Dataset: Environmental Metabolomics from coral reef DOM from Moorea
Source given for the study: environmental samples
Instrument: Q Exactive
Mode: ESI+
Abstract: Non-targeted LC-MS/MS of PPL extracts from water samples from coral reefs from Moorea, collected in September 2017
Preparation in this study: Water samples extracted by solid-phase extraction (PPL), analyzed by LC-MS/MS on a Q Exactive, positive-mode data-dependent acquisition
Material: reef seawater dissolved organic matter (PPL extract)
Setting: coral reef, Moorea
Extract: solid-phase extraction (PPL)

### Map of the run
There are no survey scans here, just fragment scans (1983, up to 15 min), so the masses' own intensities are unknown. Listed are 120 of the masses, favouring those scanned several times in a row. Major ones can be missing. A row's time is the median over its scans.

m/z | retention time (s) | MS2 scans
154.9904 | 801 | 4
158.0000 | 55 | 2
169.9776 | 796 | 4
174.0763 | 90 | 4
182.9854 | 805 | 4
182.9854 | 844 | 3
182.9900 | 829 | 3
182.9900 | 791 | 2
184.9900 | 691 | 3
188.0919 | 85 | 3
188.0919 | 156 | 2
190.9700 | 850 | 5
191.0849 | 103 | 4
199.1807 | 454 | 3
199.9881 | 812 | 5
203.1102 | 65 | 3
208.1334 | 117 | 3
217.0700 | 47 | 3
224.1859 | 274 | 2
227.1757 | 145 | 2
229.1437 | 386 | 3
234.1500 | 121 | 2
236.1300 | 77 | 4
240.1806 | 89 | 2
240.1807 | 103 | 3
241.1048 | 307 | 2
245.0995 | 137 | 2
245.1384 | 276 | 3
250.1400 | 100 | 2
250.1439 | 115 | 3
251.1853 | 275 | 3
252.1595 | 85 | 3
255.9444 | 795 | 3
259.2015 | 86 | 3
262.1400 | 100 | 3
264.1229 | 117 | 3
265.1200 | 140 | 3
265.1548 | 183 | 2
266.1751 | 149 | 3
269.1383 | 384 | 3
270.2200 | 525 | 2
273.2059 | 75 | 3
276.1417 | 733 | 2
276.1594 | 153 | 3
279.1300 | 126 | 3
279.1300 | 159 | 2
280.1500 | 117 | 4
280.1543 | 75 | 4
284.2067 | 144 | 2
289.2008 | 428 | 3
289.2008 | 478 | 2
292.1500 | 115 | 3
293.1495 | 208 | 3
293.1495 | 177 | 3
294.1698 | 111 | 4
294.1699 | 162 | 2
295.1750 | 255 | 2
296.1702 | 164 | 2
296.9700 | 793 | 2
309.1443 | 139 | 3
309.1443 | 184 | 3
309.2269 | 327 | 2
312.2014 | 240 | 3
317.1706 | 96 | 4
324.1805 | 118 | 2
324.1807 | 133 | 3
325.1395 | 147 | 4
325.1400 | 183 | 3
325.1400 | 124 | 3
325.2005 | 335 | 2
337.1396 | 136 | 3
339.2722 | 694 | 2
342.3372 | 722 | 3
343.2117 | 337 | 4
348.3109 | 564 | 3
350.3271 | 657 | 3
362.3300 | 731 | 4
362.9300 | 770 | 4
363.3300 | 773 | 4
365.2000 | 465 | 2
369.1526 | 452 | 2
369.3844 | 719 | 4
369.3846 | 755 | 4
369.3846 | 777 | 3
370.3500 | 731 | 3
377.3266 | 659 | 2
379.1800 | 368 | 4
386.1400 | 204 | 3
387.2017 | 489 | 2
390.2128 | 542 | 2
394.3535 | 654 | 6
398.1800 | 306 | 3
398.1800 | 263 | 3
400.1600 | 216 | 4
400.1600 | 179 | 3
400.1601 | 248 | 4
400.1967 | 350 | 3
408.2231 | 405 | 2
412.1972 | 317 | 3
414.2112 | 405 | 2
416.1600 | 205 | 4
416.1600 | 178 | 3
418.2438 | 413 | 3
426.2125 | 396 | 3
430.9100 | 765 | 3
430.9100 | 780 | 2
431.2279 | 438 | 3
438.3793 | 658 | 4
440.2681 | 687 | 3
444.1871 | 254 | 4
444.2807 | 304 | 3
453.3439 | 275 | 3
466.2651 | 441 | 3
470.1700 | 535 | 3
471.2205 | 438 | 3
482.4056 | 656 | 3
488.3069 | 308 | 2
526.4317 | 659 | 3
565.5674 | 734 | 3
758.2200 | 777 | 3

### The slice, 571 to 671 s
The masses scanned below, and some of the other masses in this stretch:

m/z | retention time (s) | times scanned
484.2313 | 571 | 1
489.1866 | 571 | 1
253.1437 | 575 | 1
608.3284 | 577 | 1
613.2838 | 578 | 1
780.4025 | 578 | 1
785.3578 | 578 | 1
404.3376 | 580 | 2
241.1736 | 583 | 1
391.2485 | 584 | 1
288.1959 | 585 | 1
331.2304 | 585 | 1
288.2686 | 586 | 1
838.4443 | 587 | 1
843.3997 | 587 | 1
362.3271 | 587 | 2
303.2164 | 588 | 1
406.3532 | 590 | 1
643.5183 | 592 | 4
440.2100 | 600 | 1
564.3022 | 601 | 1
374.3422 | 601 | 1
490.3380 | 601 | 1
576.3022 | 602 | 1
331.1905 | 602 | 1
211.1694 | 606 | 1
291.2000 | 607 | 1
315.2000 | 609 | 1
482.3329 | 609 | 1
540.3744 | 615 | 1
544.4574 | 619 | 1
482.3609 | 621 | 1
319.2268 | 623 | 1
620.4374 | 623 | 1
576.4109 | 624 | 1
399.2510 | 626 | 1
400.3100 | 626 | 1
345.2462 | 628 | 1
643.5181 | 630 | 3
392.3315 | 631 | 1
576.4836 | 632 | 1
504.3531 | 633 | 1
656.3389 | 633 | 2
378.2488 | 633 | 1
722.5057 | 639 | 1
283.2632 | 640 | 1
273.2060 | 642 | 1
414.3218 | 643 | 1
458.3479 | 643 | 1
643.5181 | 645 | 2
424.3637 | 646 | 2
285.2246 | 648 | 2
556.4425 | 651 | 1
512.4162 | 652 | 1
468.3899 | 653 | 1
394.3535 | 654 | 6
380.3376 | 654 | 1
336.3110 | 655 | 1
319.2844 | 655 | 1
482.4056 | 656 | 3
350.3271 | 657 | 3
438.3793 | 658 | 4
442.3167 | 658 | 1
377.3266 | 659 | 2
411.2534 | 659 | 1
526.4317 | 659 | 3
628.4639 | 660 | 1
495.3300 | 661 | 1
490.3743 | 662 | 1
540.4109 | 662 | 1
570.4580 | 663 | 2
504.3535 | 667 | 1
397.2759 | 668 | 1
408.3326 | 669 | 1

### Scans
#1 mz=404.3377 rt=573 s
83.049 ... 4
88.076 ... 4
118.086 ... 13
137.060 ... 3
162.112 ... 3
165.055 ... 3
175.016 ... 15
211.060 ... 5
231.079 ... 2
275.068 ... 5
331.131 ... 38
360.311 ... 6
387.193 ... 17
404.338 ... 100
Low-mass fragments fit 162.112 C7H16NO3+, 137.060 C8H9O2+, 118.086 C5H12NO2+, 88.076 C4H10NO+, 83.049 C5H7O+.

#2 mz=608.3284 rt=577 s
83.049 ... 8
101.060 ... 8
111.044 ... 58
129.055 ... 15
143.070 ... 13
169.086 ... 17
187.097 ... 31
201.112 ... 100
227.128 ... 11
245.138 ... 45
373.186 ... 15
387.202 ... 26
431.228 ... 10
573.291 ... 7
Likely formula C28H46O13 ([M+NH4]+, ion C28H50NO13+).
Annotated peaks: 83.049 C5H7O+ | 101.060 C5H9O2+ | 111.044 C6H7O2+ | 129.055 C6H9O3+ | 143.070 C7H11O3+ | 169.086 C9H13O3+ | 187.097 C9H15O4+ | 201.112 C10H17O4+ | 227.128 C12H19O4+ | 245.138 C12H21O5+ | 373.186 C18H29O8+ | 387.202 C19H31O8+ | 431.228 C21H35O9+ | 573.291 C28H45O12+

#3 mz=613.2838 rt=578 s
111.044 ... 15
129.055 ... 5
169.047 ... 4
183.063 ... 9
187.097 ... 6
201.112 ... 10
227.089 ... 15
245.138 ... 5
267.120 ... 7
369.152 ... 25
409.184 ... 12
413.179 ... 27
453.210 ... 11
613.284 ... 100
Comes out with scan 2, and together they fit one molecule, C28H46O13, as [M+NH4]+ there and [M+Na]+ here. The ion is then C28H46NaO13+.
Annotated peaks: 111.044 C6H7O2+ | 129.055 C6H9O3+ | 169.047 C6H10NaO4+ | 183.063 C7H12NaO4+ | 187.097 C9H15O4+ | 201.112 C10H17O4+ | 227.089 C9H16NaO5+ | 245.138 C12H21O5+ | 267.120 C12H20NaO5+ | 369.152 C16H26NaO8+ | 409.184 C19H30NaO8+ | 413.179 C18H30NaO9+ | 453.210 C21H34NaO9+ | 613.284 C28H46NaO13+ precursor

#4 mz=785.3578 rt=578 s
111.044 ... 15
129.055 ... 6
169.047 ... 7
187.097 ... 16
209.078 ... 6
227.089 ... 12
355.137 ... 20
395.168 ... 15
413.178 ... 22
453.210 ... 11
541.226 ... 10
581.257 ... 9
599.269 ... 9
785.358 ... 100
Likely formula C36H58O17 ([M+Na]+, ion C36H58NaO17+).
Annotated peaks: 111.044 C6H7O2+ | 129.055 C6H9O3+ | 169.047 C6H10NaO4+ | 187.097 C9H15O4+ | 209.078 C9H14NaO4+ | 227.089 C9H16NaO5+ | 355.137 C15H24NaO8+ | 395.168 C18H28NaO8+ | 413.178 C18H30NaO9+ | 453.210 C21H34NaO9+ | 541.226 C24H38NaO12+ | 581.257 C27H42NaO12+ | 785.358 C36H58NaO17+ precursor

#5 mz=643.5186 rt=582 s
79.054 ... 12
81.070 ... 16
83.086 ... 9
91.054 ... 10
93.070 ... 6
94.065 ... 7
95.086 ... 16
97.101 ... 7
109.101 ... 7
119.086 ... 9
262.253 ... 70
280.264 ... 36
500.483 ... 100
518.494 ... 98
Likely formula C36H71N2O5P ([M+H]+, ion C36H72N2O5P+).
Chance of each structure for C36H71N2O5P [M+H]+: CCCCCCCCCC=CCCC=CC(O)C(COP(=O)(O)CCN)NC(=O)CCCCCCCCCCCCCCC (0.46) | other (0.54)
Annotated peaks: 79.054 C6H7+ | 81.070 C6H9+ | 83.086 C6H11+ | 91.054 C7H7+ | 93.070 C7H9+ | 94.065 C6H8N+ | 95.086 C7H11+ | 97.101 C7H13+ | 109.101 C8H13+ | 119.086 C9H11+ | 262.253 C18H32N+ | 280.264 C18H34NO+ | 500.483 C34H62NO+ | 518.494 C34H64NO2+

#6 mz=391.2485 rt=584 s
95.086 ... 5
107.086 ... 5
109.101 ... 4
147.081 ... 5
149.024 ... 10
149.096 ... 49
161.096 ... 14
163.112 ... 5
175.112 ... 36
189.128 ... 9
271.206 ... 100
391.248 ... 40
Composition C23H35O5+; not identified further. Class: Prenol lipids.
Annotated peaks: 95.086 C7H11+ | 107.086 C8H11+ | 109.101 C8H13+ | 147.081 C10H11O+ | 149.024 C8H5O3+ | 149.096 C10H13O+ | 161.096 C11H13O+ | 163.112 C11H15O+ | 175.112 C12H15O+ | 189.128 C13H17O+ | 271.206 C19H27O+ | 391.248 C23H35O5+ precursor

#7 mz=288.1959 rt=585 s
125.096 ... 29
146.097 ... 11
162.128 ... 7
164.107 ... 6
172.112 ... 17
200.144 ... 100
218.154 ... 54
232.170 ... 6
Composition C18H26NO2+; not identified further.
Annotated peaks: 125.096 C8H13O+ | 146.097 C10H12N+ | 162.128 C11H16N+ | 164.107 C10H14NO+ | 172.112 C12H14N+ | 200.144 C14H18N+ | 218.154 C14H20NO+ | 232.170 C15H22NO+

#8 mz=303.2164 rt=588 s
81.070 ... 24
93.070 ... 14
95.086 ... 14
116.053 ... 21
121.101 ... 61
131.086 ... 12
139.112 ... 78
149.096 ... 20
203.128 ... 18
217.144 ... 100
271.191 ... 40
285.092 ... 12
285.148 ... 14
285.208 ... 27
Likely formula C16H30O5 ([M+H]+, ion C16H31O5+).
Chance of each structure for C16H30O5 [M+H]+: 10-(6-hydroxyhexoxy)-10-oxodecanoic acid, O=C(O)CCCCCCCCC(=O)OCCCCCCO (0.08) | COC(=O)CCCCCCCCC(=O)OCC(C)(C)CO (in silico) (0.05) | CC(C)(CO)COC(=O)CCCCCCCCCC(=O)O (in silico) (0.03) | other (0.84)
Annotated peaks: 81.070 C6H9+ | 93.070 C7H9+ | 95.086 C7H11+ | 121.101 C9H13+ | 131.086 C10H11+ | 139.112 C9H15O+ | 149.096 C10H13O+ | 203.128 C10H19O4+ | 217.144 C11H21O4+ | 271.191 C15H27O4+

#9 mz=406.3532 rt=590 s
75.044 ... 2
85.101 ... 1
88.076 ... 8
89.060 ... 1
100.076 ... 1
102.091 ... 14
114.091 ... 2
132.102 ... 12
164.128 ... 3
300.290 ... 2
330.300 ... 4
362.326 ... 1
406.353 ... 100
Composition C22H48NO5+; not identified further.
Annotated peaks: 75.044 C3H7O2+ | 85.101 C6H13+ | 88.076 C4H10NO+ | 100.076 C5H10NO+ | 102.091 C5H12NO+ | 114.091 C6H12NO+ | 132.102 C6H14NO2+ | 164.128 C7H18NO3+ | 300.290 C18H38NO2+ | 330.300 C19H40NO3+ | 362.326 C20H44NO4+ | 406.353 C22H48NO5+ precursor

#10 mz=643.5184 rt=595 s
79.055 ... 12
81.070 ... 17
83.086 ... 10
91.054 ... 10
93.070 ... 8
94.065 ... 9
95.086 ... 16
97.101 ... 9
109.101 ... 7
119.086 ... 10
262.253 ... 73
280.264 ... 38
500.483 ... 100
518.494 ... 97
Likely formula C36H71N2O5P ([M+H]+, ion C36H72N2O5P+).
Chance of each structure for C36H71N2O5P [M+H]+: CCCCCCCCCC=CCCC=CC(O)C(COP(=O)(O)CCN)NC(=O)CCCCCCCCCCCCCCC (0.46) | other (0.54)
Annotated peaks: 79.055 C6H7+ | 81.070 C6H9+ | 83.086 C6H11+ | 91.054 C7H7+ | 93.070 C7H9+ | 94.065 C6H8N+ | 95.086 C7H11+ | 97.101 C7H13+ | 109.101 C8H13+ | 119.086 C9H11+ | 262.253 C18H32N+ | 280.264 C18H34NO+ | 500.483 C34H62NO+ | 518.494 C34H64NO2+

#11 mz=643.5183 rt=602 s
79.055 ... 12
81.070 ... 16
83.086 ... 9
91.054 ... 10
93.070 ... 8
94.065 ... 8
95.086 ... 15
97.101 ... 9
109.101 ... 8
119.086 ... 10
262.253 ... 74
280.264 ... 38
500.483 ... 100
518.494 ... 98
Likely formula C36H71N2O5P ([M+H]+, ion C36H72N2O5P+).
Chance of each structure for C36H71N2O5P [M+H]+: CCCCCCCCCC=CCCC=CC(O)C(COP(=O)(O)CCN)NC(=O)CCCCCCCCCCCCCCC (0.46) | other (0.54)
Annotated peaks: 79.055 C6H7+ | 81.070 C6H9+ | 83.086 C6H11+ | 91.054 C7H7+ | 93.070 C7H9+ | 94.065 C6H8N+ | 95.086 C7H11+ | 97.101 C7H13+ | 109.101 C8H13+ | 119.086 C9H11+ | 262.253 C18H32N+ | 280.264 C18H34NO+ | 500.483 C34H62NO+ | 518.494 C34H64NO2+

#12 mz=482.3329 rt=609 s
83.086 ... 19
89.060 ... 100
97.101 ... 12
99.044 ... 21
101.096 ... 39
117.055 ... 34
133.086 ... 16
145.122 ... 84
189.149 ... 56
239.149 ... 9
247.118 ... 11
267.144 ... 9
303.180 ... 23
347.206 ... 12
Likely formula C23H44O9 ([M+NH4]+, ion C23H48NO9+).
Annotated peaks: 83.086 C6H11+ | 89.060 C4H9O2+ | 97.101 C7H13+ | 99.044 C5H7O2+ | 101.096 C6H13O+ | 117.055 C5H9O3+ | 133.086 C6H13O3+ | 145.122 C8H17O2+ | 189.149 C10H21O3+ | 239.149 C10H23O6+ | 247.118 C11H19O6+ | 267.144 C11H23O7+

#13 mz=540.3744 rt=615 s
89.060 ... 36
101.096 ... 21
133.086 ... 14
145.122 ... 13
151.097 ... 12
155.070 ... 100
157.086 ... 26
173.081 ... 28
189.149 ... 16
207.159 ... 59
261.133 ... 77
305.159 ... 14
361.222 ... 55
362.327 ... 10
Likely formula C26H50O10 ([M+NH4]+, ion C26H54NO10+).
Chance of each structure for C26H50O10 [M+NH4]+: bis[2-[2-(2-butoxyethoxy)ethoxy]ethyl] hexanedioate, CCCCOCCOCCOCCOC(=O)CCCCC(=O)OCCOCCOCCOCCCC (0.47) | other (0.53)
Annotated peaks: 89.060 C4H9O2+ | 101.096 C6H13O+ | 133.086 C6H13O3+ | 145.122 C8H17O2+ | 151.097 C6H15O4+ | 155.070 C8H11O3+ | 157.086 C8H13O3+ | 173.081 C8H13O4+ | 189.149 C10H21O3+ | 207.159 C10H23O4+ | 261.133 C12H21O6+ | 362.327 C20H44NO4+

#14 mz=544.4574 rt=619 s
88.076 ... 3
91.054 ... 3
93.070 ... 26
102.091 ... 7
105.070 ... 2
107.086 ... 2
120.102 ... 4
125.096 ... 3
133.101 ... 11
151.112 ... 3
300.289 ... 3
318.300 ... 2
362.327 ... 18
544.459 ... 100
Ion formula probably C31H62NO6+.
Annotated peaks: 88.076 C4H10NO+ | 91.054 C7H7+ | 93.070 C7H9+ | 102.091 C5H12NO+ | 105.070 C8H9+ | 107.086 C8H11+ | 120.102 C5H14NO2+ | 125.096 C8H13O+ | 133.101 C10H13+ | 151.112 C10H15O+ | 300.289 C18H38NO2+ | 318.300 C18H40NO3+ | 362.327 C20H44NO4+ | 544.459 C31H62NO6+ precursor

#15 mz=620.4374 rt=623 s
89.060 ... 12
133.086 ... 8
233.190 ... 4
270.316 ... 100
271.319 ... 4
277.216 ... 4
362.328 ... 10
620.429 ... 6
Composition C32H62NO10+; not identified further.
Annotated peaks: 89.060 C4H9O2+ | 133.086 C6H13O3+ | 233.190 C16H25O+ | 270.316 C18H40N+ | 277.216 C18H29O2+

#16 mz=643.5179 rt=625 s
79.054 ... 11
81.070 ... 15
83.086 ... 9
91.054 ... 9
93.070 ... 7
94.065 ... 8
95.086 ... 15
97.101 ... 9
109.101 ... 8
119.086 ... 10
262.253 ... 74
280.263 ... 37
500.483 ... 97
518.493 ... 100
Likely formula C36H71N2O5P ([M+H]+, ion C36H72N2O5P+).
Chance of each structure for C36H71N2O5P [M+H]+: CCCCCCCCCC=CCCC=CC(O)C(COP(=O)(O)CCN)NC(=O)CCCCCCCCCCCCCCC (0.46) | other (0.54)
Annotated peaks: 79.054 C6H7+ | 81.070 C6H9+ | 83.086 C6H11+ | 91.054 C7H7+ | 93.070 C7H9+ | 94.065 C6H8N+ | 95.086 C7H11+ | 97.101 C7H13+ | 109.101 C8H13+ | 119.086 C9H11+ | 262.253 C18H32N+ | 280.263 C18H34NO+ | 500.483 C34H62NO+ | 518.493 C34H64NO2+

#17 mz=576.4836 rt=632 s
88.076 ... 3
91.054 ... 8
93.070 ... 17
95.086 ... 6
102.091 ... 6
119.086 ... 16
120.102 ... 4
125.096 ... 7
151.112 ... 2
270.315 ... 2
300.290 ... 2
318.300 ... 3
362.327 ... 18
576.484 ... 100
Formula only (level 4): ion C32H66NO7+; adduct uncertain.
Annotated peaks: 91.054 C7H7+ | 93.070 C7H9+ | 95.086 C7H11+ | 119.086 C9H11+ | 125.096 C8H13O+ | 151.112 C10H15O+ | 270.315 C18H40N+ | 300.290 C18H38NO2+ | 318.300 C18H40NO3+ | 362.327 C20H44NO4+ | 576.484 C32H66NO7+ precursor

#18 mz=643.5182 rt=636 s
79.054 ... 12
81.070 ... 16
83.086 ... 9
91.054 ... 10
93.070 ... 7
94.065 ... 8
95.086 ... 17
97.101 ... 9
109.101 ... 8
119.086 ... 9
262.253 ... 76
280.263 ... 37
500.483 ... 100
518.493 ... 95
Likely formula C36H71N2O5P ([M+H]+, ion C36H72N2O5P+).
Chance of each structure for C36H71N2O5P [M+H]+: CCCCCCCCCC=CCCC=CC(O)C(COP(=O)(O)CCN)NC(=O)CCCCCCCCCCCCCCC (0.46) | other (0.54)
Annotated peaks: 79.054 C6H7+ | 81.070 C6H9+ | 83.086 C6H11+ | 91.054 C7H7+ | 93.070 C7H9+ | 94.065 C6H8N+ | 95.086 C7H11+ | 97.101 C7H13+ | 109.101 C8H13+ | 119.086 C9H11+ | 262.253 C18H32N+ | 280.263 C18H34NO+ | 500.483 C34H62NO+ | 518.493 C34H64NO2+

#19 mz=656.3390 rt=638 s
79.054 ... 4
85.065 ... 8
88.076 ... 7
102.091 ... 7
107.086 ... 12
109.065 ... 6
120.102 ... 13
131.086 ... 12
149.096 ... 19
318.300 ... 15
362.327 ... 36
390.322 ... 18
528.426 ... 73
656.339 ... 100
Low-mass fragments fit 149.096 C10H13O+, 131.086 C10H11+, 120.102 C5H14NO2+, 109.065 C7H9O+, 107.086 C8H11+, 102.091 C5H12NO+, 88.076 C4H10NO+, 85.065 C5H9O+, 79.054 C6H7+.

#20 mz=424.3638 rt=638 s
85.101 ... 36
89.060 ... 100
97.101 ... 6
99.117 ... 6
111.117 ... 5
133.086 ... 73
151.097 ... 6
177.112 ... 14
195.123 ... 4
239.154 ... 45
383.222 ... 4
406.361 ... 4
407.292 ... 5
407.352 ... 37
Likely Laureth-5, CCCCCCCCCCCCOCCOCCOCCOCCOCCO or a close isomer (C22H46O6, [M+NH4]+). Class: Organooxygen compounds.
Annotated peaks: 85.101 C6H13+ | 97.101 C7H13+ | 99.117 C7H15+ | 111.117 C8H15+ | 151.097 C6H15O4+ | 195.123 C8H19O5+

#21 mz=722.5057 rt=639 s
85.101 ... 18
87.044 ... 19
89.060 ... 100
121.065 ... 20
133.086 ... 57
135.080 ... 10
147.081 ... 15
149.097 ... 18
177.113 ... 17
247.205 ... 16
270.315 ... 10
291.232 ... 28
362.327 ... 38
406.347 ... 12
Composition C37H72NO12+; not identified further. Class: Phenol ethers.
Annotated peaks: 85.101 C6H13+ | 87.044 C4H7O2+ | 89.060 C4H9O2+ | 121.065 C8H9O+ | 133.086 C6H13O3+ | 135.080 C9H11O+ | 147.081 C10H11O+ | 149.097 C10H13O+ | 177.113 C8H17O4+ | 247.205 C17H27O+ | 270.315 C18H40N+ | 291.232 C19H31O2+ | 362.327 C20H44NO4+

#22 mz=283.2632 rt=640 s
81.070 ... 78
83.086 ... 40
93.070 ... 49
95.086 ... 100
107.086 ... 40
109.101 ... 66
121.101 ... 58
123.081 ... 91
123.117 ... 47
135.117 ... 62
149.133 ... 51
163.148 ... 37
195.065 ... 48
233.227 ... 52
Tentative: FA 18:1 (C18H34O2, [M+H]+). Class: fatty acid.
Annotated peaks: 81.070 C6H9+ | 83.086 C6H11+ | 93.070 C7H9+ | 95.086 C7H11+ | 107.086 C8H11+ | 109.101 C8H13+ | 121.101 C9H13+ | 123.117 C9H15+ | 135.117 C10H15+ | 149.133 C11H17+

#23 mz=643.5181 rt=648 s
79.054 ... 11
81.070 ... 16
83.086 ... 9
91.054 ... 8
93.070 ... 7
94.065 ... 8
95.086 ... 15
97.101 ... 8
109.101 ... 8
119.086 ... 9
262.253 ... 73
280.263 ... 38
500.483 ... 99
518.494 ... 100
Likely formula C36H71N2O5P ([M+H]+, ion C36H72N2O5P+).
Chance of each structure for C36H71N2O5P [M+H]+: CCCCCCCCCC=CCCC=CC(O)C(COP(=O)(O)CCN)NC(=O)CCCCCCCCCCCCCCC (0.46) | other (0.54)
Annotated peaks: 79.054 C6H7+ | 81.070 C6H9+ | 83.086 C6H11+ | 91.054 C7H7+ | 93.070 C7H9+ | 94.065 C6H8N+ | 95.086 C7H11+ | 97.101 C7H13+ | 109.101 C8H13+ | 119.086 C9H11+ | 262.253 C18H32N+ | 280.263 C18H34NO+ | 500.483 C34H62NO+ | 518.494 C34H64NO2+

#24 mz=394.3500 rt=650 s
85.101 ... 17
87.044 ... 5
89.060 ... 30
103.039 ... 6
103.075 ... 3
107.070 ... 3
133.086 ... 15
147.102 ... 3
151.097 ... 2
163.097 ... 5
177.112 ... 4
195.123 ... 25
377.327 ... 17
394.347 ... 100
Low-mass fragments fit 163.097 C7H15O4+, 151.097 C6H15O4+, 147.102 C7H15O3+, 133.086 C6H13O3+, 107.070 C4H11O3+, 103.075 C5H11O2+, 103.039 C4H7O3+, 89.060 C4H9O2+, 87.044 C4H7O2+, 85.101 C6H13+. Commonly read as 133.086 (polyethylene glycol unit), 89.060 (polyethylene glycol unit), though other structures fit.

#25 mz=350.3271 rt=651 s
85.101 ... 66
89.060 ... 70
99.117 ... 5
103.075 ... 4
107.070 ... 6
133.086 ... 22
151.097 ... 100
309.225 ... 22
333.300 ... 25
[M+NH4]+ of C19H40O4; a weak lead is 2-[2-(2-tridecoxyethoxy)ethoxy]ethanol, CCCCCCCCCCCCCOCCOCCOCCO or something close to it. Class: Organooxygen compounds.
Annotated peaks: 85.101 C6H13+ | 99.117 C7H15+ | 103.075 C5H11O2+ | 107.070 C4H11O3+ | 151.097 C6H15O4+ | 333.300 C19H41O4+

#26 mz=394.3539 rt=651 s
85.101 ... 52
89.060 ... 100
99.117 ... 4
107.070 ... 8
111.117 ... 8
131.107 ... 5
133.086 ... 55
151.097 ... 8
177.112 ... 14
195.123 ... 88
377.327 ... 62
Mass differences fit NH3 to 377.327. Low-mass fragments fit 151.097 C6H15O4+, 133.086 C6H13O3+, 131.107 C7H15O2+, 111.117 C8H15+, 107.070 C4H11O3+, 89.060 C4H9O2+, 85.101 C6H13+. Commonly read as 133.086 (polyethylene glycol unit), 89.060 (polyethylene glycol unit), though other structures fit.

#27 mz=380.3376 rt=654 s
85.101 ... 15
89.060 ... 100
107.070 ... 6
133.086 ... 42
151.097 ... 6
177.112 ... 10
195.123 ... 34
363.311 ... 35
Likely 3,6,9,12-Tetraoxatetracosan-1-ol, CCCCCCCCCCCCOCCOCCOCCOCCO or a close isomer (C20H42O5, [M+NH4]+). Class: Organooxygen compounds.
Annotated peaks: 85.101 C6H13+ | 107.070 C4H11O3+ | 151.097 C6H15O4+ | 195.123 C8H19O5+ | 363.311 C20H43O5+

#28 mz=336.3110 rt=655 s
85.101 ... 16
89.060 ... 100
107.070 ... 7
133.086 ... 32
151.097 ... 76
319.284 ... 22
Likely Triethylene Glycol Monododecyl Ether, CCCCCCCCCCCCOCCOCCOCCO or a close isomer (C18H38O4, [M+NH4]+). Class: Organooxygen compounds.
Annotated peaks: 85.101 C6H13+ | 107.070 C4H11O3+ | 151.097 C6H15O4+ | 319.284 C18H39O4+

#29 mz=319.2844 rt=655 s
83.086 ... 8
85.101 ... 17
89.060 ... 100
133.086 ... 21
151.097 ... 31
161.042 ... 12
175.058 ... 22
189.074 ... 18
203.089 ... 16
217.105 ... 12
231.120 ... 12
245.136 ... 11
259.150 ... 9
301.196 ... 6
Comes out with scan 28, and the two masses fit one molecule, C18H38O4, as [M+NH4]+ there and [M+H]+ here. The ion is then C18H39O4+.
Chance of each structure for C18H38O4 [M+H]+: Triethylene Glycol Monododecyl Ether, CCCCCCCCCCCCOCCOCCOCCO (0.25) | other (0.75)
Annotated peaks: 83.086 C6H11+ | 85.101 C6H13+ | 151.097 C6H15O4+

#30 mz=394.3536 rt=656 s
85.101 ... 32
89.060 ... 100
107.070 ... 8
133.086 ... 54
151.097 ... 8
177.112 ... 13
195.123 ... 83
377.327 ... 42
Mass differences fit NH3 to 377.327. Low-mass fragments fit 151.097 C6H15O4+, 133.086 C6H13O3+, 107.070 C4H11O3+, 89.060 C4H9O2+, 85.101 C6H13+. Commonly read as 133.086 (polyethylene glycol unit), 89.060 (polyethylene glycol unit), though other structures fit.

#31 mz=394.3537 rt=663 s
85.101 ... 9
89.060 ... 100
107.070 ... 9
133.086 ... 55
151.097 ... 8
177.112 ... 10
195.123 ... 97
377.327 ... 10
Mass differences fit NH3 to 377.327. Low-mass fragments fit 151.097 C6H15O4+, 133.086 C6H13O3+, 107.070 C4H11O3+, 89.060 C4H9O2+, 85.101 C6H13+. Commonly read as 133.086 (polyethylene glycol unit), 89.060 (polyethylene glycol unit), though other structures fit.

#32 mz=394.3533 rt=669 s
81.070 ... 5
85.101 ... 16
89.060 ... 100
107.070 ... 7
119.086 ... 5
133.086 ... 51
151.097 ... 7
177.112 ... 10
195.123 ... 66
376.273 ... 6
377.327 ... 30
Mass differences fit NH3 to 377.327. Low-mass fragments fit 151.097 C6H15O4+, 133.086 C6H13O3+, 107.070 C4H11O3+, 89.060 C4H9O2+, 85.101 C6H13+. Commonly read as 133.086 (polyethylene glycol unit), 89.060 (polyethylene glycol unit), though other structures fit.

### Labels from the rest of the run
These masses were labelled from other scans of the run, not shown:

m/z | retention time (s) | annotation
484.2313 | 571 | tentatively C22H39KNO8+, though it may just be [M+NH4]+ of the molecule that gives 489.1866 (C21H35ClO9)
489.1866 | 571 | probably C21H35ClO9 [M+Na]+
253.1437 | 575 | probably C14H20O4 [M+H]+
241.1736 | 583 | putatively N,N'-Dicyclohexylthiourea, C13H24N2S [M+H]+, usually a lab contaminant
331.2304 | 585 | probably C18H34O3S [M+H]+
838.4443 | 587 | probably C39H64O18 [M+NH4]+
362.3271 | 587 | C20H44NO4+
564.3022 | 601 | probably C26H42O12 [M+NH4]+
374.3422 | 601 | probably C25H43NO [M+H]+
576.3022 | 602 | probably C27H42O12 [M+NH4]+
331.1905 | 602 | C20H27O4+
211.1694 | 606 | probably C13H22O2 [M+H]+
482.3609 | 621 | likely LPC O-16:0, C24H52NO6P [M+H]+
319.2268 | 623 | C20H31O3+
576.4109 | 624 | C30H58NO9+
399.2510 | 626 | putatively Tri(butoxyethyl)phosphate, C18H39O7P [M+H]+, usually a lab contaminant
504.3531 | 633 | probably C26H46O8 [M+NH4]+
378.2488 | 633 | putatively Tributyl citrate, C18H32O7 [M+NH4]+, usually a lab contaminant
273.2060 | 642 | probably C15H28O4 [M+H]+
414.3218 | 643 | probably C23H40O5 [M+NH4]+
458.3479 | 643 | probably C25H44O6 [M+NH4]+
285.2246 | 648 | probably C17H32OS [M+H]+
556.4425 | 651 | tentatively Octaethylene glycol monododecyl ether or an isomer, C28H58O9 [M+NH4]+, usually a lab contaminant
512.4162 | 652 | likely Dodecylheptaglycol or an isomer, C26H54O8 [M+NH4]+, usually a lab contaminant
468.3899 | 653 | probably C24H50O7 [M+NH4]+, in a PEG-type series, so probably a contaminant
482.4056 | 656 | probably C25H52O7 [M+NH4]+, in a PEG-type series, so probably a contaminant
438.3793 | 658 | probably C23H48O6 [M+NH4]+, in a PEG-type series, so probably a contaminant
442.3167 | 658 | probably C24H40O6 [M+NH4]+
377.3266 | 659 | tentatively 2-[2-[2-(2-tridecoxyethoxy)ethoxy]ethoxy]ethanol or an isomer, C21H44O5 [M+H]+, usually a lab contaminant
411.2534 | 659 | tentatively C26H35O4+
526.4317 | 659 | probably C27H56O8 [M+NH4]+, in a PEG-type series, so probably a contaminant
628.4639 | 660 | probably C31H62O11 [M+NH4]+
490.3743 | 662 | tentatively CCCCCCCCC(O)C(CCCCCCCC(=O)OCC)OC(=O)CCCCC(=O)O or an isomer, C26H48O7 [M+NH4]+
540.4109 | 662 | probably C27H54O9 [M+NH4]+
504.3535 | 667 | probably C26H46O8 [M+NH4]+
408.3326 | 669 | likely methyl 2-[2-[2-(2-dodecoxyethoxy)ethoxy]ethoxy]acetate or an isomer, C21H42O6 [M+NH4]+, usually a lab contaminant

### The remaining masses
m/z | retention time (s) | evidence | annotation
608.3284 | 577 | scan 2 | probably C28H46O13 [M+NH4]+
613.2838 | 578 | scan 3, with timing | probably [M+Na]+ of the molecule that gives 608.3284 (C28H46O13)
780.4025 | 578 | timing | probably [M+NH4]+ of the molecule that gives 785.3578 (C36H58O17)
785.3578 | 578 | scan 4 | probably C36H58O17 [M+Na]+
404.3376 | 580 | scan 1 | unknown
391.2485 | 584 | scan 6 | C23H35O5+
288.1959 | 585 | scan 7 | C18H26NO2+
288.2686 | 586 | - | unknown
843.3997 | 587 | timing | probably [M+Na]+ of the molecule that gives 838.4443 (C39H64O18)
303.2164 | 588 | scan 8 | probably C16H30O5 [M+H]+
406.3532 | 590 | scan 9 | C22H48NO5+
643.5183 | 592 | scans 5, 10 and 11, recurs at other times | probably C36H71N2O5P [M+H]+ (perhaps background, or a peak's tail)
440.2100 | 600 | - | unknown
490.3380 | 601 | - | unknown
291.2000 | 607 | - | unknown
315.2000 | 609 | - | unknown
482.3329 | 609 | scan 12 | probably C23H44O9 [M+NH4]+
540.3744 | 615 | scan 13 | probably C26H50O10 [M+NH4]+
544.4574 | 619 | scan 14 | tentatively C31H62NO6+
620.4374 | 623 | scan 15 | C32H62NO10+
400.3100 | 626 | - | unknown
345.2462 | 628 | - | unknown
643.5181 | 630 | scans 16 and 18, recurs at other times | probably C36H71N2O5P [M+H]+ (perhaps background, or a peak's tail)
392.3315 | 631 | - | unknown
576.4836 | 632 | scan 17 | C32H66NO7+
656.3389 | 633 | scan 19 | unknown
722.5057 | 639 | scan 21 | C37H72NO12+
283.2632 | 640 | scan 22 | tentatively FA 18:1 or an isomer, C18H34O2 [M+H]+
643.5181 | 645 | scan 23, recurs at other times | probably C36H71N2O5P [M+H]+ (perhaps background, or a peak's tail)
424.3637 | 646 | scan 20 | likely Laureth-5 or an isomer, C22H46O6 [M+NH4]+, usually a lab contaminant
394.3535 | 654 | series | likely a PEG-type polymer or detergent, in a series with steps of C2H4O
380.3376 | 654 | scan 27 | likely 3,6,9,12-Tetraoxatetracosan-1-ol or an isomer, C20H42O5 [M+NH4]+, usually a lab contaminant
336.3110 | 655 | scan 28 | likely Triethylene Glycol Monododecyl Ether or an isomer, C18H38O4 [M+NH4]+, usually a lab contaminant
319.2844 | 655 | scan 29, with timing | probably [M+H]+ of the molecule that gives 336.3110 (likely Triethylene Glycol Monododecyl Ether or an isomer), usually a lab contaminant
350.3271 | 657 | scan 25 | tentatively 2-[2-(2-tridecoxyethoxy)ethoxy]ethanol or an isomer, C19H40O4 [M+NH4]+, usually a lab contaminant
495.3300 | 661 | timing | probably [M+Na]+ of the molecule that gives 490.3743 (C26H48O7)
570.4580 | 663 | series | likely a PEG-type polymer or detergent, in a series with steps of C2H4O
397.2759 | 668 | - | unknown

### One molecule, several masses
- At 577 s, 2 masses probably come from one molecule, C28H46O13: 608.3284 [M+NH4]+ and 613.2838 [M+Na]+.
- At 578 s, 2 masses probably come from one molecule, C36H58O17: 785.3578 [M+Na]+ and 780.4025 [M+NH4]+.
- At 587 s, 2 masses probably come from one molecule, C39H64O18: 838.4443 [M+NH4]+ and 843.3997 [M+Na]+.
- At 655 s, 2 masses probably come from one molecule, likely Triethylene Glycol Monododecyl Ether or an isomer (C18H38O4), usually a lab contaminant: 336.3110 [M+NH4]+ and 319.2844 [M+H]+.
- At 662 s, 2 masses probably come from one molecule, tentatively CCCCCCCCC(O)C(CCCCCCCC(=O)OCC)OC(=O)CCCCC(=O)O or an isomer (C26H48O7): 490.3743 [M+NH4]+ and 495.3300 [M+Na]+.